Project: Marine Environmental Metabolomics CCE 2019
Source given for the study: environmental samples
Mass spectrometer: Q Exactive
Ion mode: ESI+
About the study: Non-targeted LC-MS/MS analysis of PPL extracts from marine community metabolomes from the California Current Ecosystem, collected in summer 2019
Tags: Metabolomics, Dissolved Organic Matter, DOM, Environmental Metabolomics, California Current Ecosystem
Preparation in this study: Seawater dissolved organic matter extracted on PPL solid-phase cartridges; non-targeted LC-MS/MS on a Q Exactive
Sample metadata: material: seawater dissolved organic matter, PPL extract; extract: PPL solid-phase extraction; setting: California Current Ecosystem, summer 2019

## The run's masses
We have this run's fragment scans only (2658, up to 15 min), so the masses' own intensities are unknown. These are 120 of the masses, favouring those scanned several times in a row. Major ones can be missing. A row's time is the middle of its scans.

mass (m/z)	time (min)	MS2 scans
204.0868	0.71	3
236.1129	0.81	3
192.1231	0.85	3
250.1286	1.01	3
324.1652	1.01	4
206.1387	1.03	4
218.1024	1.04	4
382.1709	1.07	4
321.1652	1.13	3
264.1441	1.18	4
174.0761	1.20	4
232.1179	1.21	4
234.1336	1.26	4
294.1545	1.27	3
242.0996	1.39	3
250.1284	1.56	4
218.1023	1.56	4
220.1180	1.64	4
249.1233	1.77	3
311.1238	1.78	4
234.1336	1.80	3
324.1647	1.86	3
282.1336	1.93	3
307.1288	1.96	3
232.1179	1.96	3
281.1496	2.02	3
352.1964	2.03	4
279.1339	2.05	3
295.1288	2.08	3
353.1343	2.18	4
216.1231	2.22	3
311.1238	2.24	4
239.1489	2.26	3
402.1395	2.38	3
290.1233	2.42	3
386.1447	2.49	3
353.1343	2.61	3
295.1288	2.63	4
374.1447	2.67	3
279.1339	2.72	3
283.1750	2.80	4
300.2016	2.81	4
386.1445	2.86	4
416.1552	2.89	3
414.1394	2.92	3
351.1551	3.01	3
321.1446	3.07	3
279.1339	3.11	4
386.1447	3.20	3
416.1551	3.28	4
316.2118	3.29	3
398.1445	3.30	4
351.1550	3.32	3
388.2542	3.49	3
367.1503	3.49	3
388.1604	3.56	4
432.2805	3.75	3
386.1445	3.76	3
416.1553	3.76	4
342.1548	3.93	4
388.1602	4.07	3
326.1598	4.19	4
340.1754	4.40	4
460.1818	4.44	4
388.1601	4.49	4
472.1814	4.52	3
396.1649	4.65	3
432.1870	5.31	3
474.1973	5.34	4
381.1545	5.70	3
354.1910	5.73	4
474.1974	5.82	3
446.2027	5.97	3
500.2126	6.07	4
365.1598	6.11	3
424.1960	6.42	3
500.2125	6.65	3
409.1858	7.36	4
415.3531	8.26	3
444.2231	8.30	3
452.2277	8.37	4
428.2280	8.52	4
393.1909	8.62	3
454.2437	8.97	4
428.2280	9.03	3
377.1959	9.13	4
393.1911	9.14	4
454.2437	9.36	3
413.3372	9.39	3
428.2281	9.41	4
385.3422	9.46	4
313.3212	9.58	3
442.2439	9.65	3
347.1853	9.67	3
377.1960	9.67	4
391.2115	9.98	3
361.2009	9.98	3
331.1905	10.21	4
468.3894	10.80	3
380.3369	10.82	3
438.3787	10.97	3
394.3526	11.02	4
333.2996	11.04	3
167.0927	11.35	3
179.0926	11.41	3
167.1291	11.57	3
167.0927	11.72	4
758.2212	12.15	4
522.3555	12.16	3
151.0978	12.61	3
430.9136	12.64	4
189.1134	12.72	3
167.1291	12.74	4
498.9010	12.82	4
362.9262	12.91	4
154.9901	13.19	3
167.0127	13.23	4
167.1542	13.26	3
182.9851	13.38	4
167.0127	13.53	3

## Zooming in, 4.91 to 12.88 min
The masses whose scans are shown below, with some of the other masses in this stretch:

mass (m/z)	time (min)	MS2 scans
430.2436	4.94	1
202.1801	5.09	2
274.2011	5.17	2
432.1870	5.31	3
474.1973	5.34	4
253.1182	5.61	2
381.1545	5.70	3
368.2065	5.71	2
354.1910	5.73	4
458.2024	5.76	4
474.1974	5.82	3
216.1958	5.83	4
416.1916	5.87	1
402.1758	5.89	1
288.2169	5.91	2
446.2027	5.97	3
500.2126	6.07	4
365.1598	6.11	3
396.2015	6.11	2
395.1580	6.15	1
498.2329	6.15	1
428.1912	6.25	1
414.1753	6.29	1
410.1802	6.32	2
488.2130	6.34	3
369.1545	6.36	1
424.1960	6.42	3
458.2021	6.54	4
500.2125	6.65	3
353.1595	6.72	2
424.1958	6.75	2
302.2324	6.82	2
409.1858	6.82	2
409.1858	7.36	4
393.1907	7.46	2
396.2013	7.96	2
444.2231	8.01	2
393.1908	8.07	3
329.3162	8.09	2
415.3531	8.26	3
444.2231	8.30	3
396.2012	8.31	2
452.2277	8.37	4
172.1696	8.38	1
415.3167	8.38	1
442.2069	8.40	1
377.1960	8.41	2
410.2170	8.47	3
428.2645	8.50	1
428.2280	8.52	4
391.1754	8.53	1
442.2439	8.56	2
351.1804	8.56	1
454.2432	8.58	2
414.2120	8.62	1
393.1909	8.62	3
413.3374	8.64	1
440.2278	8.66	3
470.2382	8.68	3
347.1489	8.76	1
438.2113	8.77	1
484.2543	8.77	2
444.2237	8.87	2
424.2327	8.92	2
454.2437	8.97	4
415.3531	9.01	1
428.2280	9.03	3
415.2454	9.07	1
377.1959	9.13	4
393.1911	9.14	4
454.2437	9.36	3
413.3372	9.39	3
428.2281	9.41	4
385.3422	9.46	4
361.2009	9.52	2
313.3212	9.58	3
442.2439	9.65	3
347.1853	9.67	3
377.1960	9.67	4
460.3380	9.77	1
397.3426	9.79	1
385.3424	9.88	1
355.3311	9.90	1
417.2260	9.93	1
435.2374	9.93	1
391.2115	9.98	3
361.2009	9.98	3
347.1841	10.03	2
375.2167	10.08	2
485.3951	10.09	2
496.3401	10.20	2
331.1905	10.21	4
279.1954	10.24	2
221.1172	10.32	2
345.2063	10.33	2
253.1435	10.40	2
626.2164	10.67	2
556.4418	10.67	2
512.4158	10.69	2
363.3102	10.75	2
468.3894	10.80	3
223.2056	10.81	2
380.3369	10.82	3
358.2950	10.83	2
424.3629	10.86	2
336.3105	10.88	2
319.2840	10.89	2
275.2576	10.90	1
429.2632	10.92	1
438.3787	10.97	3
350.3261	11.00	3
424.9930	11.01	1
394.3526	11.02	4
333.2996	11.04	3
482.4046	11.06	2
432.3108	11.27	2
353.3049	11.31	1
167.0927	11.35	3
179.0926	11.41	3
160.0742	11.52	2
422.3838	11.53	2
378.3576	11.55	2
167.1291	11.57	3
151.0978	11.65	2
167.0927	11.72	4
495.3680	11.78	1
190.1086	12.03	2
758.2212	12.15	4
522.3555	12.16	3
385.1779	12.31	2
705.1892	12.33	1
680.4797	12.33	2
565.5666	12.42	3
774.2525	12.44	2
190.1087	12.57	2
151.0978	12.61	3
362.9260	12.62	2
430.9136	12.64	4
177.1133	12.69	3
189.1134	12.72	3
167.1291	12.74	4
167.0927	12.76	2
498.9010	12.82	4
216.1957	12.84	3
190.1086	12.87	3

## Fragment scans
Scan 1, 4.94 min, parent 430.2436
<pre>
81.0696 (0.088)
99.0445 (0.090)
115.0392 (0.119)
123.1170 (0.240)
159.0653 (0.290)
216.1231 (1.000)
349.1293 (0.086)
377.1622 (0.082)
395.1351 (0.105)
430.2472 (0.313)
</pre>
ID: Ion formula probably C21H36NO8+. Estimated probability 0.54.
Assigned peaks:
m/z 81.0696 C6H9+
m/z 99.0445 C5H7O2+
m/z 115.0392 C5H7O3+
m/z 123.1170 C9H15+
m/z 159.0653 C7H11O4+
m/z 216.1231 C10H18NO4+
m/z 430.2472 C21H36NO8+ (precursor)

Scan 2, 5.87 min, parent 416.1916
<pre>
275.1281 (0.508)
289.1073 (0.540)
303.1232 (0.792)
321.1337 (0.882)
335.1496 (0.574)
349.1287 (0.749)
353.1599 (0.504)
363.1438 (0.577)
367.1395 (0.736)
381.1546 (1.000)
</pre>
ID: C19H30NO9+; most likely C19H26O9 as [M+NH4]+. No structure assigned. Estimated probability 0.97.
Assigned peaks:
m/z 275.1281 C16H19O4+
m/z 289.1073 C16H17O5+
m/z 303.1232 C17H19O5+
m/z 321.1337 C17H21O6+
m/z 335.1496 C18H23O6+
m/z 349.1287 C18H21O7+
m/z 353.1599 C18H25O7+ loss of CH5NO2
m/z 363.1438 C19H23O7+ loss of 2 H2O + NH3
m/z 367.1395 C18H23O8+
m/z 381.1546 C19H25O8+ loss of H2O + NH3

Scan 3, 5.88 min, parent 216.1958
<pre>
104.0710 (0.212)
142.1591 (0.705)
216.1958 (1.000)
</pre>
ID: C12H26NO2+; most likely C12H25NO2 as [M+H]+. No structure assigned. Estimated probability 0.99. Likely class: Carboxylic acids and derivatives.
Assigned peaks:
m/z 104.0710 C4H10NO2+
m/z 142.1591 C9H20N+ loss of C3H6O2
m/z 216.1958 C12H26NO2+ (precursor)

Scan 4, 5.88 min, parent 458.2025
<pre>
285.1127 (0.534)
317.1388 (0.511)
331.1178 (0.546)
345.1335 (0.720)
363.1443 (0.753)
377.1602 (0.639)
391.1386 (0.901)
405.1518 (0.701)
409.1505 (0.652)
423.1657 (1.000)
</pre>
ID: C21H32NO10+; most likely C21H28O10 as [M+NH4]+. No structure assigned. Estimated probability 0.97.
Assigned peaks:
m/z 317.1388 C18H21O5+
m/z 331.1178 C18H19O6+
m/z 345.1335 C19H21O6+
m/z 363.1443 C19H23O7+
m/z 377.1602 C20H25O7+
m/z 409.1505 C20H25O9+
m/z 423.1657 C21H27O9+ loss of H2O + NH3

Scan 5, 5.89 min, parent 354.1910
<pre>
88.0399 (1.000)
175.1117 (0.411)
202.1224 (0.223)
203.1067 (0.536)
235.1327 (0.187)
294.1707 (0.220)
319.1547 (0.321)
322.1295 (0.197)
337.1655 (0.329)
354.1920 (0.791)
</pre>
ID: Ion formula C18H28NO6+; adduct and structure open. Estimated probability 1.00.
Assigned peaks:
m/z 88.0399 C3H6NO2+
m/z 175.1117 C12H15O+
m/z 202.1224 C13H16NO+
m/z 203.1067 C13H15O2+
m/z 235.1327 C14H19O3+
m/z 294.1707 C16H24NO4+ loss of C2H4O2
m/z 319.1547 C18H23O5+ loss of H2O + NH3
m/z 337.1655 C18H25O6+ loss of NH3
m/z 354.1920 C18H28NO6+ (precursor)

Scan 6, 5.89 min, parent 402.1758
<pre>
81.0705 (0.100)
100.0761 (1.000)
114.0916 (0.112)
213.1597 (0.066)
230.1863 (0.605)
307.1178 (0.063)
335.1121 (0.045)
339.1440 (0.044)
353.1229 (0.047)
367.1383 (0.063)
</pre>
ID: Ion formula C18H28NO9+; adduct and structure open. Estimated probability 0.99.
Assigned peaks:
m/z 81.0705 C6H9+
m/z 307.1178 C16H19O6+
m/z 339.1440 C17H23O7+ loss of CH5NO2

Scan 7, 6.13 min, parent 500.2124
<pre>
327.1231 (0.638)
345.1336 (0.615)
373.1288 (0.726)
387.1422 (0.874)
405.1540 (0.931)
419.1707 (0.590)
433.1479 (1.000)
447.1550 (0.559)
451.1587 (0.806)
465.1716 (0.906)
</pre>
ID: C23H34NO11+; most likely C23H30O11 as [M+NH4]+. No structure assigned. Estimated probability 0.93.
Assigned peaks:
m/z 373.1288 C20H21O7+
m/z 419.1707 C22H27O8+

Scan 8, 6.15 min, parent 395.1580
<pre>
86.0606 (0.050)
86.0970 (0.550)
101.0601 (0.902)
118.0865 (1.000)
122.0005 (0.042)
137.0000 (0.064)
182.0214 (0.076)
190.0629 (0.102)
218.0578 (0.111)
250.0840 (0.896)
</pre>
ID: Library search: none. No formula scored well. Small ions: 118.0865 C5H12NO2+, 101.0601 C5H9O2+, 86.0970 C5H12N+. Commonly read as 86.0970 (leucine or isoleucine immonium), though other structures fit.

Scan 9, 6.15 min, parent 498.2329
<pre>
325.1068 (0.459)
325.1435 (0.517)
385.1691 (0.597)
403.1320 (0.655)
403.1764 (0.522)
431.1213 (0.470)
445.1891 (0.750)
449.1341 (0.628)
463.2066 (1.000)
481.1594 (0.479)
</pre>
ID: Ion formula C24H36NO10+; adduct and structure open. This scan alone may not settle the call. Some main peaks are unassigned, so the spectrum may be mixed.

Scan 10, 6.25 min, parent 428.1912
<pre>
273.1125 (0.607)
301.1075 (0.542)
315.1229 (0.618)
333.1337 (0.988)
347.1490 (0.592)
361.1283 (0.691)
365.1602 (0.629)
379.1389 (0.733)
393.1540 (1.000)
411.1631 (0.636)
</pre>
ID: C20H30NO9+; most likely C20H26O9 as [M+NH4]+. No structure assigned. Estimated probability 0.96.
Assigned peaks:
m/z 301.1075 C17H17O5+
m/z 315.1229 C18H19O5+
m/z 333.1337 C18H21O6+
m/z 347.1490 C19H23O6+
m/z 361.1283 C19H21O7+
m/z 365.1602 C19H25O7+ loss of CH5NO2
m/z 379.1389 C19H23O8+

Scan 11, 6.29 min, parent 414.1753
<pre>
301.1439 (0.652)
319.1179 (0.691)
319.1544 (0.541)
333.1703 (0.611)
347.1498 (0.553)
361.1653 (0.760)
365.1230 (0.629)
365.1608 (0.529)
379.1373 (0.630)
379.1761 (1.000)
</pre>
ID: C19H28NO9+; most likely C19H24O9 as [M+NH4]+. No structure assigned. Estimated probability 1.00.
Assigned peaks:
m/z 301.1439 C18H21O4+
m/z 319.1179 C17H19O6+
m/z 319.1544 C18H23O5+ loss of CH5NO4

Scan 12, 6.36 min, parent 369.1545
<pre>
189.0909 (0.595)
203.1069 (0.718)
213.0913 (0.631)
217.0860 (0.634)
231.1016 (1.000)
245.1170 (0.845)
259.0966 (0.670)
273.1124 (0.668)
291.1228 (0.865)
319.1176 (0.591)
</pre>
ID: C18H25O8+; most likely C18H24O8 as [M+H]+. No structure assigned. Estimated probability 0.88.
Assigned peaks:
m/z 189.0909 C12H13O2+
m/z 203.1069 C13H15O2+
m/z 217.0860 C13H13O3+
m/z 231.1016 C14H15O3+
m/z 245.1170 C15H17O3+
m/z 259.0966 C15H15O4+
m/z 273.1124 C16H17O4+
m/z 291.1228 C16H19O5+ loss of C2H6O3
m/z 319.1176 C17H19O6+

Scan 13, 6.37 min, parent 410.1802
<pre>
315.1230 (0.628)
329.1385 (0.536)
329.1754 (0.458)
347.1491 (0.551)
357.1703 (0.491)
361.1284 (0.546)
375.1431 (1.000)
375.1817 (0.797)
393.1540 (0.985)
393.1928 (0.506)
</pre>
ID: Ion formula C20H28NO8+; adduct and structure open. Estimated probability 0.99.
Assigned peaks:
m/z 315.1230 C18H19O5+
m/z 329.1385 C19H21O5+
m/z 347.1491 C19H23O6+ loss of CH5NO2
m/z 361.1284 C19H21O7+

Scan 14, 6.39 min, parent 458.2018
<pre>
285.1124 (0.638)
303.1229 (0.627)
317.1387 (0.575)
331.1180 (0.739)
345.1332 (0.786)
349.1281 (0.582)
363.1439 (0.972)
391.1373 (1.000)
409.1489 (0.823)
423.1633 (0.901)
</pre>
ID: C21H32NO10+; most likely C21H28O10 as [M+NH4]+. No structure assigned. Estimated probability 0.97.
Assigned peaks:
m/z 317.1387 C18H21O5+
m/z 331.1180 C18H19O6+
m/z 345.1332 C19H21O6+
m/z 349.1281 C18H21O7+
m/z 363.1439 C19H23O7+

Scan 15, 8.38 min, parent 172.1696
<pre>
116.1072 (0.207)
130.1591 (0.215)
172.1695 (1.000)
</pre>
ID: C10H22NO+; most likely C10H21NO as [M+H]+. No structure assigned. Estimated probability 0.99. Likely class: Carboxylic acids and derivatives.
Assigned peaks:
m/z 116.1072 C6H14NO+ loss of C4H8
m/z 130.1591 C8H20N+ loss of C2H2O
m/z 172.1695 C10H22NO+ (precursor)
Ranked candidates for C10H21NO [M+H]+:
N,N-Dibutylacetamide, CCCCN(CCCC)C(C)=O 39%
not listed 61%

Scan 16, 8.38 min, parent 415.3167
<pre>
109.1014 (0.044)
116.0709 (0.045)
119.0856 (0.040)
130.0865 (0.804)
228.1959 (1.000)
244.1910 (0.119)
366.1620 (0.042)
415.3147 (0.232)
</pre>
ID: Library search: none. Formula candidates: C22H43N2O5+, score 0.68. If right, neutral C22H42N2O5, [M+H]+. If C22H43N2O5+: fragment formulas: 244.1910 C13H26NO3+, 228.1959 C13H26NO2+, 130.0865 C6H12NO2+, 119.0856 C9H11+, 116.0709 C5H10NO2+, 109.1014 C8H13+.

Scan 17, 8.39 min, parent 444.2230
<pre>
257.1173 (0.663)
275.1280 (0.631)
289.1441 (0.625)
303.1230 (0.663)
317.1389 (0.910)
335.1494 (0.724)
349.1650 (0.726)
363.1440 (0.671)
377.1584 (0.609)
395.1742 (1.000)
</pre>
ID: C21H34NO9+; most likely C21H30O9 as [M+NH4]+. No structure assigned. Estimated probability 0.98.
Assigned peaks:
m/z 317.1389 C18H21O5+
m/z 335.1494 C18H23O6+
m/z 349.1650 C19H25O6+
m/z 363.1440 C19H23O7+

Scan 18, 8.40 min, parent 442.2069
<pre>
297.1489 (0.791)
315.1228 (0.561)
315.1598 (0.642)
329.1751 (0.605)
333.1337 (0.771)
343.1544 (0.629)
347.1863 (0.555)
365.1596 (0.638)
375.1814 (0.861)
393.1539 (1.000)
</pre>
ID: C21H32NO9+; most likely C21H28O9 as [M+NH4]+. No structure assigned. Estimated probability 0.97.
Assigned peaks:
m/z 297.1489 C19H21O3+
m/z 315.1228 C18H19O5+
m/z 315.1598 C19H23O4+
m/z 329.1751 C20H25O4+
m/z 333.1337 C18H21O6+
m/z 343.1544 C20H23O5+
m/z 347.1863 C20H27O5+ loss of CH5NO4
m/z 365.1596 C19H25O7+ loss of C2H7NO2

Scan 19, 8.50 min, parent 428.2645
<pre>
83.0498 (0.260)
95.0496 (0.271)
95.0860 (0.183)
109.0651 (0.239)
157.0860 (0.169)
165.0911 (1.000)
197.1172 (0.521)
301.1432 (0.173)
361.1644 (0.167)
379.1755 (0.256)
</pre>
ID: C22H38NO7+; most likely C22H37NO7 as [M+H]+. No structure assigned. Estimated probability 0.85.
Assigned peaks:
m/z 83.0498 C5H7O+
m/z 95.0496 C6H7O+
m/z 95.0860 C7H11+
m/z 109.0651 C7H9O+
m/z 157.0860 C8H13O3+
m/z 165.0911 C10H13O2+
m/z 197.1172 C11H17O3+

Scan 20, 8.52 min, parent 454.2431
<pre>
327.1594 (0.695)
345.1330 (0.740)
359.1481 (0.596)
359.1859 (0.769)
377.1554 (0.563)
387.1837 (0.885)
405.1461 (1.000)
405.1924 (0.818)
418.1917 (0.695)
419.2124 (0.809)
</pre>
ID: Ion formula C23H36NO8+; adduct and structure open.

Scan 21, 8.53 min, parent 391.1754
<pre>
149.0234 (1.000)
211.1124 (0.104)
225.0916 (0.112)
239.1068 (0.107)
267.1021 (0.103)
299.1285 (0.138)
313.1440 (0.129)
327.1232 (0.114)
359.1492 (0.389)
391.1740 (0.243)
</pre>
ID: C21H27O7+; most likely C21H26O7 as [M+H]+. No structure assigned. Estimated probability 0.83.
Assigned peaks:
m/z 149.0234 C8H5O3+
m/z 211.1124 C15H15O+
m/z 225.0916 C15H13O2+
m/z 239.1068 C16H15O2+
m/z 299.1285 C18H19O4+ loss of C3H8O3
m/z 313.1440 C19H21O4+ loss of C2H6O3
m/z 327.1232 C19H19O5+
m/z 359.1492 C20H23O6+ loss of CH4O
m/z 391.1740 C21H27O7+ (precursor)

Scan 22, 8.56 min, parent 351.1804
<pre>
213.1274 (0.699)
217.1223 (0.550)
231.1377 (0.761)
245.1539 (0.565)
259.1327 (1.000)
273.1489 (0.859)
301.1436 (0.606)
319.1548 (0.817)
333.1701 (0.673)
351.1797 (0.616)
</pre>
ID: C19H27O6+; most likely C19H26O6 as [M+H]+. No structure assigned. Estimated probability 0.88.
Assigned peaks:
m/z 213.1274 C15H17O+
m/z 217.1223 C14H17O2+
m/z 231.1377 C15H19O2+
m/z 245.1539 C16H21O2+
m/z 259.1327 C16H19O3+ loss of C3H8O3
m/z 273.1489 C17H21O3+ loss of C2H6O3
m/z 301.1436 C18H21O4+
m/z 319.1548 C18H23O5+ loss of CH4O
m/z 333.1701 C19H25O5+ loss of H2O
m/z 351.1797 C19H27O6+ (precursor)

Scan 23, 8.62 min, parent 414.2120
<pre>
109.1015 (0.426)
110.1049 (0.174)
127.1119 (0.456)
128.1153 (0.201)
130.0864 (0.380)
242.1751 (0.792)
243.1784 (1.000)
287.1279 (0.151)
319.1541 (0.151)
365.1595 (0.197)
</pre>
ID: Ion formula C20H32NO8+; adduct and structure open. Estimated probability 1.00.
Assigned peaks:
m/z 109.1015 C8H13+
m/z 127.1119 C8H15O+
m/z 242.1751 C13H24NO3+
m/z 287.1279 C17H19O4+
m/z 319.1541 C18H23O5+
m/z 365.1595 C19H25O7+

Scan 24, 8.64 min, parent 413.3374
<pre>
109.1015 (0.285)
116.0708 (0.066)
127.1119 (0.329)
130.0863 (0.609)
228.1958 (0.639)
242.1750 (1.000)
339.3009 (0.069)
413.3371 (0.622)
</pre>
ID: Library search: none. No formula scored well. Small ions: 130.0863 C6H12NO2+, 127.1119 C8H15O+, 116.0708 C5H10NO2+, 109.1015 C8H13+.

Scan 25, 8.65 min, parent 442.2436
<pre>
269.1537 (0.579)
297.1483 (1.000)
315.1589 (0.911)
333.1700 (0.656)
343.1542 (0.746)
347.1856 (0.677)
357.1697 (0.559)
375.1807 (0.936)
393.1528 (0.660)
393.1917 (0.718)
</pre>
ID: C22H36NO8+; most likely C22H32O8 as [M+NH4]+. No structure assigned.

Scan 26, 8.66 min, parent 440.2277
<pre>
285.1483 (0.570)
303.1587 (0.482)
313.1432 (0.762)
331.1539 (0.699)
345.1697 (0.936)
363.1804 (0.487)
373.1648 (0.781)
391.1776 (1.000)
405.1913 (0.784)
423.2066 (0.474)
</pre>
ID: Ion formula C22H34NO8+; adduct and structure open.

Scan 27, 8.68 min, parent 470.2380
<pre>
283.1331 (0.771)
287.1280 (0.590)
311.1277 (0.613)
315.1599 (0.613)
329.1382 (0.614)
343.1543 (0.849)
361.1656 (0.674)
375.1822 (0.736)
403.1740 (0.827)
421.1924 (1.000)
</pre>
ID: C23H36NO9+; most likely C23H32O9 as [M+NH4]+. No structure assigned.

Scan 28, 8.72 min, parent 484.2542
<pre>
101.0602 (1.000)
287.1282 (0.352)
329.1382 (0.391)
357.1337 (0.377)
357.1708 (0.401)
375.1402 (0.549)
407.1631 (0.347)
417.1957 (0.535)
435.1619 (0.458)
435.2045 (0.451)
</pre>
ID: Ion formula C24H38NO9+; adduct and structure open. This scan alone may not settle the call.

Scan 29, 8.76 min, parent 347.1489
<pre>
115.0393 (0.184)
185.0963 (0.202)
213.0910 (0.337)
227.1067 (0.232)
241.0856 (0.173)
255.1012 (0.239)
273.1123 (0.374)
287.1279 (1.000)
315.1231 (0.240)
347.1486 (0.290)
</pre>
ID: Ion formula probably C19H23O6+. Estimated probability 0.75.
Assigned peaks:
m/z 115.0393 C5H7O3+
m/z 185.0963 C13H13O+
m/z 213.0910 C14H13O2+
m/z 227.1067 C15H15O2+
m/z 241.0856 C15H13O3+
m/z 273.1123 C16H17O4+ loss of C3H6O2
m/z 287.1279 C17H19O4+ loss of C2H4O2
m/z 315.1231 C18H19O5+ loss of CH4O
m/z 347.1486 C19H23O6+ (precursor)

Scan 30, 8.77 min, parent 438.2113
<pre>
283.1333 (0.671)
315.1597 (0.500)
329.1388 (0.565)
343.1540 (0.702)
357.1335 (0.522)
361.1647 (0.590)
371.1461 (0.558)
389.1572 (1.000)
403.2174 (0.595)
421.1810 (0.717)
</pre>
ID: C22H32NO8+; most likely C22H28O8 as [M+NH4]+. No structure assigned. Estimated probability 0.96.
Assigned peaks:
m/z 315.1597 C19H23O4+
m/z 329.1388 C19H21O5+
m/z 343.1540 C20H23O5+
m/z 357.1335 C20H21O6+
m/z 361.1647 C20H25O6+ loss of C2H7NO2

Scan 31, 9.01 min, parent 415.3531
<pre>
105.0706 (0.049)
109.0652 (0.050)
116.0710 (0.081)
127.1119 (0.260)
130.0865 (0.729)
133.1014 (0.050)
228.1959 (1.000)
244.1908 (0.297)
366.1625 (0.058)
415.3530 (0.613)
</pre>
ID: Ion formula probably C23H47N2O4+. Estimated probability 0.55.
Assigned peaks:
m/z 105.0706 C8H9+
m/z 109.0652 C7H9O+
m/z 116.0710 C5H10NO2+
m/z 127.1119 C8H15O+
m/z 130.0865 C6H12NO2+
m/z 133.1014 C10H13+
m/z 228.1959 C13H26NO2+
m/z 244.1908 C13H26NO3+
m/z 415.3530 C23H47N2O4+ (precursor)

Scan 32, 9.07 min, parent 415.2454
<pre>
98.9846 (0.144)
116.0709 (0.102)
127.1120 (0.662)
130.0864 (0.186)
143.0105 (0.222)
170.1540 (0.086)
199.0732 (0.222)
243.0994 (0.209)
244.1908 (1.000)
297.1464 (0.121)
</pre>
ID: Ion formula probably C18H40O8P+. Estimated probability 0.77.
Assigned peaks:
m/z 98.9846 H4O4P+
m/z 127.1120 C8H15O+
m/z 143.0105 C2H8O5P+
m/z 199.0732 C6H16O5P+
m/z 243.0994 C8H20O6P+
m/z 297.1464 C12H26O6P+

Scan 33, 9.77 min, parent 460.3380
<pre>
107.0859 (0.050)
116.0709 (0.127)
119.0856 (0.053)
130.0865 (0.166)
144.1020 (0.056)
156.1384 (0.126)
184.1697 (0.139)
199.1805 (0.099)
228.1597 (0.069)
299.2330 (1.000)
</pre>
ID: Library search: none. Formula candidates: C23H46N3O6+, score 0.23. Small ions: 156.1384 C9H18NO+, 144.1020 C7H14NO2+, 130.0865 C6H12NO2+, 119.0856 C9H11+, 116.0709 C5H10NO2+.

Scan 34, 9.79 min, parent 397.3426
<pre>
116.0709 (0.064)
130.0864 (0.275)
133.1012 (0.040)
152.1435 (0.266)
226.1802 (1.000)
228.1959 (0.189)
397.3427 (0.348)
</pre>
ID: Ion formula probably C23H45N2O3+. Estimated probability 0.53.
Assigned peaks:
m/z 116.0709 C5H10NO2+
m/z 130.0864 C6H12NO2+
m/z 133.1012 C10H13+
m/z 152.1435 C10H18N+
m/z 226.1802 C13H24NO2+
m/z 228.1959 C13H26NO2+
m/z 397.3427 C23H45N2O3+ (precursor)

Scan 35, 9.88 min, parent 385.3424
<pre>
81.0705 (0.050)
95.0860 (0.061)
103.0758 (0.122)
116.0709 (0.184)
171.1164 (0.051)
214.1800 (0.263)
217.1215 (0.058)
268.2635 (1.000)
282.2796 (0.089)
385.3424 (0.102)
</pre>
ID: C22H45N2O3+; most likely C22H45N2O3 as [M]+. No structure assigned. Estimated probability 0.73. Likely class: Carboxylic acids and derivatives.
Assigned peaks:
m/z 81.0705 C6H9+
m/z 95.0860 C7H11+
m/z 103.0758 C5H11O2+
m/z 116.0709 C5H10NO2+
m/z 171.1164 C13H15+
m/z 214.1800 C12H24NO2+
m/z 268.2635 C17H34NO+
m/z 282.2796 C18H36NO+
m/z 385.3424 C22H45N2O3+ (precursor)
Ranked candidates for C22H45N2O3 [M]+:
CCCCCCCCCCCCCC(=O)NCCC[N+](C)(C)CC(=O)OC 39%
not listed 61%

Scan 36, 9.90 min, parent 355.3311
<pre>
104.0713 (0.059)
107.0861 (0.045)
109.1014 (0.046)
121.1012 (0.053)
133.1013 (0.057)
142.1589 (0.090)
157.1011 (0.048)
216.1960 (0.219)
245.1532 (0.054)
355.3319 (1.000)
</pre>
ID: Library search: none. No formula scored well. Small ions: 133.1013 C10H13+, 121.1012 C9H13+, 109.1014 C8H13+, 107.0861 C8H11+, 104.0713 C4H10NO2+.

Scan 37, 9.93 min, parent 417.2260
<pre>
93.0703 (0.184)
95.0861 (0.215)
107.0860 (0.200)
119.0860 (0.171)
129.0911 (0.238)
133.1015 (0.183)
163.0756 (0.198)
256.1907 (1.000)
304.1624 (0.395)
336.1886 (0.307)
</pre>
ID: Ion formula probably C24H33O6+. This scan alone may not settle the call. Estimated probability 0.88.
Assigned peaks:
m/z 93.0703 C7H9+
m/z 95.0861 C7H11+
m/z 107.0860 C8H11+
m/z 119.0860 C9H11+
m/z 129.0911 C7H13O2+
m/z 133.1015 C10H13+
m/z 163.0756 C10H11O2+

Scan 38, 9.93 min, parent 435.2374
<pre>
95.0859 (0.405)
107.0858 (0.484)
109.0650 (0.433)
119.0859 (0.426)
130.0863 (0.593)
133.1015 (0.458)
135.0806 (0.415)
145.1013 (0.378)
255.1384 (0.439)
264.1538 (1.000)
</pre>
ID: Ion formula probably C24H35O7+. Estimated probability 0.80.
Assigned peaks:
m/z 95.0859 C7H11+
m/z 107.0858 C8H11+
m/z 109.0650 C7H9O+
m/z 119.0859 C9H11+
m/z 133.1015 C10H13+
m/z 135.0806 C9H11O+
m/z 145.1013 C11H13+
m/z 255.1384 C17H19O2+

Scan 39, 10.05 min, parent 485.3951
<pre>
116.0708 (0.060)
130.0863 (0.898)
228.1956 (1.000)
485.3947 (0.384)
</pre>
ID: Ion formula probably C27H53N2O5+. Estimated probability 0.62.
Assigned peaks:
m/z 116.0708 C5H10NO2+
m/z 130.0863 C6H12NO2+
m/z 228.1956 C13H26NO2+
m/z 485.3947 C27H53N2O5+ (precursor)

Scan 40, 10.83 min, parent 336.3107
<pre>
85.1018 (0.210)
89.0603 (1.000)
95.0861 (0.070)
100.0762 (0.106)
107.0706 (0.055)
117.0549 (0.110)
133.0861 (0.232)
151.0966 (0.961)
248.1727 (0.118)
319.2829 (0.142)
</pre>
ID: Tentatively Triethylene Glycol Monododecyl Ether, CCCCCCCCCCCCOCCOCCOCCO or a related isomer (C18H38O4, [M+NH4]+). Estimated probability 0.70. Likely class: Organooxygen compounds.
Assigned peaks:
m/z 85.1018 C6H13+
m/z 95.0861 C7H11+
m/z 107.0706 C4H11O3+
m/z 117.0549 C5H9O3+
m/z 151.0966 C6H15O4+

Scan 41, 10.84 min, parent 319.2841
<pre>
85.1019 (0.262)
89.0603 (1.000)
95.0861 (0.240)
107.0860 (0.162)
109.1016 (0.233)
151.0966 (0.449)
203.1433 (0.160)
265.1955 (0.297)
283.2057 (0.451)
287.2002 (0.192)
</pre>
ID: Appears at about the same time as scan 40, and the two masses fit one molecule, C18H38O4, as [M+NH4]+ there and [M+H]+ here. That would make the ion C18H39O4+.
Assigned peaks:
m/z 85.1019 C6H13+
m/z 95.0861 C7H11+
m/z 107.0860 C8H11+
m/z 109.1016 C8H13+
m/z 151.0966 C6H15O4+

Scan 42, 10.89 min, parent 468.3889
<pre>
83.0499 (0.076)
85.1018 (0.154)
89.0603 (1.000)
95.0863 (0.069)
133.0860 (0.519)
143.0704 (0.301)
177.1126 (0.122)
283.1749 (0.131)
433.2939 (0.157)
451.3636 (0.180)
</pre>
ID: C24H54NO7+; most likely C24H50O7 as [M+NH4]+. No structure assigned. Estimated probability 0.76. Likely class: Organooxygen compounds.
Assigned peaks:
m/z 83.0499 C5H7O+
m/z 85.1018 C6H13+
m/z 95.0863 C7H11+
m/z 143.0704 C7H11O3+
m/z 451.3636 C24H51O7+ loss of NH3
Ranked candidates for C24H50O7 [M+NH4]+:
Hexaethylene glycol monododecyl ether, CCCCCCCCCCCCOCCOCCOCCOCCOCCOCCO 38%
CCCCCCCCCCC(C)OCCOCCOCCOCCOCCOCCO (in silico) 5%
not listed 57%

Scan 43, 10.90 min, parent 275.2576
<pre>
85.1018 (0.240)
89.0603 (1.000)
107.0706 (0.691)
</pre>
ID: [M+H]+ of C16H34O3; probably 2-(2-dodecoxyethoxy)ethanol, CCCCCCCCCCCCOCCOCCO or a near isomer. Estimated probability 0.74. Likely class: Organooxygen compounds.
Assigned peaks:
m/z 85.1018 C6H13+
m/z 107.0706 C4H11O3+

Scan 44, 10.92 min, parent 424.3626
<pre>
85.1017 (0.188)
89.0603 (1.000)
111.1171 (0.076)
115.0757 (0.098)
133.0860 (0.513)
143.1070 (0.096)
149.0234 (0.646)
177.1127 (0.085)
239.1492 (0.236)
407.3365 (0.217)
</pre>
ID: Tentatively Laureth-5, CCCCCCCCCCCCOCCOCCOCCOCCOCCO or a related isomer (C22H46O6, [M+NH4]+). Estimated probability 0.67. Likely class: Organooxygen compounds.
Assigned peaks:
m/z 85.1017 C6H13+
m/z 111.1171 C8H15+
m/z 115.0757 C6H11O2+
m/z 143.1070 C8H15O2+
m/z 239.1492 C10H23O6+

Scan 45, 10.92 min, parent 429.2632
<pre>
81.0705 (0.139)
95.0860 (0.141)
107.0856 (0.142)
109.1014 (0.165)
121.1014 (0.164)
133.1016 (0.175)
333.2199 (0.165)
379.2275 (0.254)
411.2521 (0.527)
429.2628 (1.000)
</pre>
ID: Ion formula C26H37O5+; adduct and structure open. Estimated probability 0.91.
Assigned peaks:
m/z 81.0705 C6H9+
m/z 95.0860 C7H11+
m/z 107.0856 C8H11+
m/z 109.1014 C8H13+
m/z 121.1014 C9H13+
m/z 133.1016 C10H13+
m/z 379.2275 C25H31O3+
m/z 429.2628 C26H37O5+ (precursor)

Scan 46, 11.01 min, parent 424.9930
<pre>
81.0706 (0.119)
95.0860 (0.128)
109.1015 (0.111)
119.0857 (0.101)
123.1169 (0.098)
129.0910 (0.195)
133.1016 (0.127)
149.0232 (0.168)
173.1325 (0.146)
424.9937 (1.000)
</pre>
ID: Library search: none. No formula scored well. Small ions: 173.1325 C13H17+, 133.1016 C10H13+, 129.0910 C7H13O2+, 123.1169 C9H15+, 119.0857 C9H11+, 109.1015 C8H13+, 95.0860 C7H11+.

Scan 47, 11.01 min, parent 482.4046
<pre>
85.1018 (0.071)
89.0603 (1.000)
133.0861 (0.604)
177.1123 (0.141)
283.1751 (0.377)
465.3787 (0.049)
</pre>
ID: C25H56NO7+; most likely C25H52O7 as [M+NH4]+. No structure assigned. Estimated probability 0.88. Likely class: Organooxygen compounds.
Assigned peaks:
m/z 85.1018 C6H13+
m/z 283.1751 C12H27O7+
m/z 465.3787 C25H53O7+ loss of NH3
Ranked candidates for C25H52O7 [M+NH4]+:
CCCCCCCCCCCCCOCCOCCOCCOCCOCCOCCO 27%
CCCCCCCCCCCC(C)OCCOCCOCCOCCOCCOCCO (in silico) 8%
not listed 65%

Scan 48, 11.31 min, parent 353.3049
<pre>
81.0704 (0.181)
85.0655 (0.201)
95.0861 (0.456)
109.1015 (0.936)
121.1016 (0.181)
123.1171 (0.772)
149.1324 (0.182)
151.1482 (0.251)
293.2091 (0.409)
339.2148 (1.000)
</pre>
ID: C22H41O3+; most likely C22H40O3 as [M+H]+. No structure assigned. Estimated probability 0.75.
Assigned peaks:
m/z 81.0704 C6H9+
m/z 85.0655 C5H9O+
m/z 95.0861 C7H11+
m/z 109.1015 C8H13+
m/z 121.1016 C9H13+
m/z 123.1171 C9H15+
m/z 149.1324 C11H17+
m/z 151.1482 C11H19+

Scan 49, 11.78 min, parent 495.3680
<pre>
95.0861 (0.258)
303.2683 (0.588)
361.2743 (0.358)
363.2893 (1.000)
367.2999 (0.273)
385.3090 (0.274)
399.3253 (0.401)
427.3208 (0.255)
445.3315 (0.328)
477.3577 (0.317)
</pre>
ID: C29H51O6+; most likely C29H50O6 as [M+H]+. No structure assigned. Estimated probability 0.95.
Assigned peaks:
m/z 95.0861 C7H11+
m/z 303.2683 C21H35O+
m/z 361.2743 C23H37O3+
m/z 367.2999 C26H39O+
m/z 427.3208 C28H43O3+
m/z 445.3315 C28H45O4+
m/z 477.3577 C29H49O5+ loss of H2O

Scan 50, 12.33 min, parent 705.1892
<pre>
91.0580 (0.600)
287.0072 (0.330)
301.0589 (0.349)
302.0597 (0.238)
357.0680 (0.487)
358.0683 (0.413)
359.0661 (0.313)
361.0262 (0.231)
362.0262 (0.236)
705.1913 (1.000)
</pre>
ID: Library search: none. No formula scored well.

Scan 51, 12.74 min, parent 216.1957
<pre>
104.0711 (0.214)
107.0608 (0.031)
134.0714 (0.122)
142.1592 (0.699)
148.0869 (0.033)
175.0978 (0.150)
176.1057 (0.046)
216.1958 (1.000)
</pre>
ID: C12H26NO2+; most likely C12H25NO2 as [M+H]+. No structure assigned. Estimated probability 0.96. Likely class: Carboxylic acids and derivatives.
Assigned peaks:
m/z 104.0711 C4H10NO2+
m/z 142.1592 C9H20N+ loss of C3H6O2
m/z 216.1958 C12H26NO2+ (precursor)

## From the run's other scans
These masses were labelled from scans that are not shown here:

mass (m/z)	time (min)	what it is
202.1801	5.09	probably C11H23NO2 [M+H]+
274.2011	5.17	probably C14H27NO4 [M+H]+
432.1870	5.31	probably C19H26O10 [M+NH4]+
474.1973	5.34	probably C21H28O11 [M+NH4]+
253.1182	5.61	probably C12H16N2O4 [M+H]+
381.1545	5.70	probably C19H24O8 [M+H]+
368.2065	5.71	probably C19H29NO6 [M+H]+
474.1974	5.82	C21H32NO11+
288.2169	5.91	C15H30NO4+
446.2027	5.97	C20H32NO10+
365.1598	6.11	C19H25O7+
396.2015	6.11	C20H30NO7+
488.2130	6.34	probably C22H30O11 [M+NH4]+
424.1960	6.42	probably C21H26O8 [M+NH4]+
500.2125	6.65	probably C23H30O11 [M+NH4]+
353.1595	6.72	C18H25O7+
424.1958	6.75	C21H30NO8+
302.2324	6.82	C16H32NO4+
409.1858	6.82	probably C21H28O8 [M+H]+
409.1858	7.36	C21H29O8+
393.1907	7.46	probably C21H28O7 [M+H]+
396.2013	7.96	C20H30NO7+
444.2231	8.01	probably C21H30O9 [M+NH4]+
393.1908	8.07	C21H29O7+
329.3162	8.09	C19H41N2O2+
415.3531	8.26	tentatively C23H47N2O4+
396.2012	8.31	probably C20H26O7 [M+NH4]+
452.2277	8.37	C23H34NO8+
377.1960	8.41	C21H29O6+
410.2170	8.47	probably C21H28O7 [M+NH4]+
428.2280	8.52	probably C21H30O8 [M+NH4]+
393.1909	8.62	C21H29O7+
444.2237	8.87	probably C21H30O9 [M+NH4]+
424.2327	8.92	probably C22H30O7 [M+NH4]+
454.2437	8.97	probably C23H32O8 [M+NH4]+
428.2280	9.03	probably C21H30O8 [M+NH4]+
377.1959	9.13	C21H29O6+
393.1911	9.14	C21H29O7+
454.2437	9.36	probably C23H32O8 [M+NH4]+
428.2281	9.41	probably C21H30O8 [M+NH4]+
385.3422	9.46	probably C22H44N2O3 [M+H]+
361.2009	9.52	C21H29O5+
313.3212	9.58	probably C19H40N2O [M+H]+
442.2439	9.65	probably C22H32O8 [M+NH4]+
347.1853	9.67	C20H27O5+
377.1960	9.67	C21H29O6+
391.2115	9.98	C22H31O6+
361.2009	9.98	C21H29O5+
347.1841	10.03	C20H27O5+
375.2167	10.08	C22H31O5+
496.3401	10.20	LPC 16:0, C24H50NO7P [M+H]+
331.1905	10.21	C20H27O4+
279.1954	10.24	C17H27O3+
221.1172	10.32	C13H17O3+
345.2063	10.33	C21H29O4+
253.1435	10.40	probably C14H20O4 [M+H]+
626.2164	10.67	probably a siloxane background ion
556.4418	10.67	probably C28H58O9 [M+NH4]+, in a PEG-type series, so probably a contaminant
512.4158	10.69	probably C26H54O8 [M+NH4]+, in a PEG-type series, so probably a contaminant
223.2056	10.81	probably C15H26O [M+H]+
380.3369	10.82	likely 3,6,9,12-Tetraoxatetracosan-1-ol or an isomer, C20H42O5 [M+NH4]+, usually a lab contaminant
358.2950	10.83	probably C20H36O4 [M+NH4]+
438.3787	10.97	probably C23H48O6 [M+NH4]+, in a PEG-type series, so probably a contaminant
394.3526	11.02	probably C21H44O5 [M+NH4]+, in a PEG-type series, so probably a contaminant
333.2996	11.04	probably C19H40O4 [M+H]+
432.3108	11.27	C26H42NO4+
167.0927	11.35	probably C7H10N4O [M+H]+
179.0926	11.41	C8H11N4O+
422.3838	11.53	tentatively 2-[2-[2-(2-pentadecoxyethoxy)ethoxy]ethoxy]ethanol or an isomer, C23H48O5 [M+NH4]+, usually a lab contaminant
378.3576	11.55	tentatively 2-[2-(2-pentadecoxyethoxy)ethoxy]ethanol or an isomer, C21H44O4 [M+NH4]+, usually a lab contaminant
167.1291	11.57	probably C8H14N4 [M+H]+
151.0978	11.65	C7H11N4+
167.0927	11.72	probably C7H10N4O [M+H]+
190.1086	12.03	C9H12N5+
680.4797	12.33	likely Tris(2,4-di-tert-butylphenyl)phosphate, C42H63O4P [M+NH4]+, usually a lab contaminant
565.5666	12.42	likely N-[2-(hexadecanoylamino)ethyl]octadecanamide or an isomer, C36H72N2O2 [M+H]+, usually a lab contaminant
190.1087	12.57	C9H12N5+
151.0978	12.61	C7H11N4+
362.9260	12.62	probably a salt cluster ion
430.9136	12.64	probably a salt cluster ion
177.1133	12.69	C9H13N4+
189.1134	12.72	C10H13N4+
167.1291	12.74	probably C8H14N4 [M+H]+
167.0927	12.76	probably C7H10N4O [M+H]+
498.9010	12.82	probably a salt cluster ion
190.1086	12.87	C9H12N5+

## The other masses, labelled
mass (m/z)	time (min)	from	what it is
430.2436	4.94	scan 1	tentatively C21H36NO8+
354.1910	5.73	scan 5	C18H28NO6+
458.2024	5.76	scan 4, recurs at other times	probably C21H28O10 [M+NH4]+ (perhaps background, or a peak's tail)
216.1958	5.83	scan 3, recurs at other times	probably C12H25NO2 [M+H]+ (perhaps background, or a peak's tail)
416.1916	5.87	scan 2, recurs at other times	probably C19H26O9 [M+NH4]+ (perhaps background, or a peak's tail)
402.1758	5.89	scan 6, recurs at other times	C18H28NO9+ (perhaps background, or a peak's tail)
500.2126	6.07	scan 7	probably C23H30O11 [M+NH4]+
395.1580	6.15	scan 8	unlabelled
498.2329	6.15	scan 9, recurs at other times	probably C24H36NO10+ (the spectrum may be mixed) (perhaps background, or a peak's tail)
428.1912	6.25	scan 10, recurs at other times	probably C20H26O9 [M+NH4]+ (perhaps background, or a peak's tail)
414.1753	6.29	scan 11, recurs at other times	probably C19H24O9 [M+NH4]+ (perhaps background, or a peak's tail)
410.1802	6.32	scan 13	C20H28NO8+
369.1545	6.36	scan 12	probably C18H24O8 [M+H]+
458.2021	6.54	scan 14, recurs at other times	probably C21H28O10 [M+NH4]+ (perhaps background, or a peak's tail)
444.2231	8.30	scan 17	probably C21H30O9 [M+NH4]+
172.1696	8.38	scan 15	probably C10H21NO [M+H]+
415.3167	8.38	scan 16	unlabelled
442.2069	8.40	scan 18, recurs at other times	probably C21H28O9 [M+NH4]+ (perhaps background, or a peak's tail)
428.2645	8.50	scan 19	probably C22H37NO7 [M+H]+
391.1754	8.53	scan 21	probably C21H26O7 [M+H]+
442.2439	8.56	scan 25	probably C22H32O8 [M+NH4]+
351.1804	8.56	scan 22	probably C19H26O6 [M+H]+
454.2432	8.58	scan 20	probably C23H36NO8+
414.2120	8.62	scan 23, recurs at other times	C20H32NO8+ (perhaps background, or a peak's tail)
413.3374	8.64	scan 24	unlabelled
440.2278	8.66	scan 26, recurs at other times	probably C22H34NO8+ (perhaps background, or a peak's tail)
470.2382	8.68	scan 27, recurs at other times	probably C23H32O9 [M+NH4]+ (perhaps background, or a peak's tail)
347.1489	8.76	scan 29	tentatively C19H23O6+
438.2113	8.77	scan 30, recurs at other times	probably C22H28O8 [M+NH4]+ (perhaps background, or a peak's tail)
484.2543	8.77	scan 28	probably C24H38NO9+
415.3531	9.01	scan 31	tentatively C23H47N2O4+
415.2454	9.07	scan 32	tentatively C18H40O8P+
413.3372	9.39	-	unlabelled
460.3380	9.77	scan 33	unlabelled
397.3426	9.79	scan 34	tentatively C23H45N2O3+
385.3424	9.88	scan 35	probably C22H45N2O3 [M]+
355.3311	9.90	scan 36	unlabelled
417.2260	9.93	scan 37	tentatively C24H33O6+
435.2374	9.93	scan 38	tentatively C24H35O7+
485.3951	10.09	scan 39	tentatively C27H53N2O5+
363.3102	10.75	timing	probably [M+H]+ of the molecule that gives 380.3369 (likely 3,6,9,12-Tetraoxatetracosan-1-ol or an isomer), usually a lab contaminant
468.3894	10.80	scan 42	probably C24H50O7 [M+NH4]+, in a PEG-type series, so probably a contaminant
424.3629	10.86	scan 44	tentatively Laureth-5 or an isomer, C22H46O6 [M+NH4]+, usually a lab contaminant
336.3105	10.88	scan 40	tentatively Triethylene Glycol Monododecyl Ether or an isomer, C18H38O4 [M+NH4]+, usually a lab contaminant
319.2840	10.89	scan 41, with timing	probably [M+H]+ of the molecule that gives 336.3105 (tentatively Triethylene Glycol Monododecyl Ether or an isomer), usually a lab contaminant
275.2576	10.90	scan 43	likely 2-(2-dodecoxyethoxy)ethanol or an isomer, C16H34O3 [M+H]+, usually a lab contaminant
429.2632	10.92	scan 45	C26H37O5+
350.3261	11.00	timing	probably [M+NH4]+ of the molecule that gives 333.2996 (C19H40O4)
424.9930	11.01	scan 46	unlabelled
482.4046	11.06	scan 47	probably C25H52O7 [M+NH4]+, in a PEG-type series, so probably a contaminant
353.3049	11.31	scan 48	probably C22H40O3 [M+H]+
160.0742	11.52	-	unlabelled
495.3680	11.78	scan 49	probably C29H50O6 [M+H]+
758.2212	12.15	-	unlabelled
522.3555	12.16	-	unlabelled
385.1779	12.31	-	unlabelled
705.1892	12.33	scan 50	unlabelled
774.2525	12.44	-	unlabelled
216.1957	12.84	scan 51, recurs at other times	probably C12H25NO2 [M+H]+ (perhaps background, or a peak's tail)

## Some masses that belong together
- At 10.82 min, 2 masses probably come from one molecule, likely 3,6,9,12-Tetraoxatetracosan-1-ol or an isomer (C20H42O5), usually a lab contaminant: 380.3369 [M+NH4]+ and 363.3102 [M+H]+.
- At 10.88 min, 2 masses probably come from one molecule, tentatively Triethylene Glycol Monododecyl Ether or an isomer (C18H38O4), usually a lab contaminant: 336.3105 [M+NH4]+ and 319.2840 [M+H]+.
- At 11.04 min, 2 masses probably come from one molecule, C19H40O4: 333.2996 [M+H]+ and 350.3261 [M+NH4]+.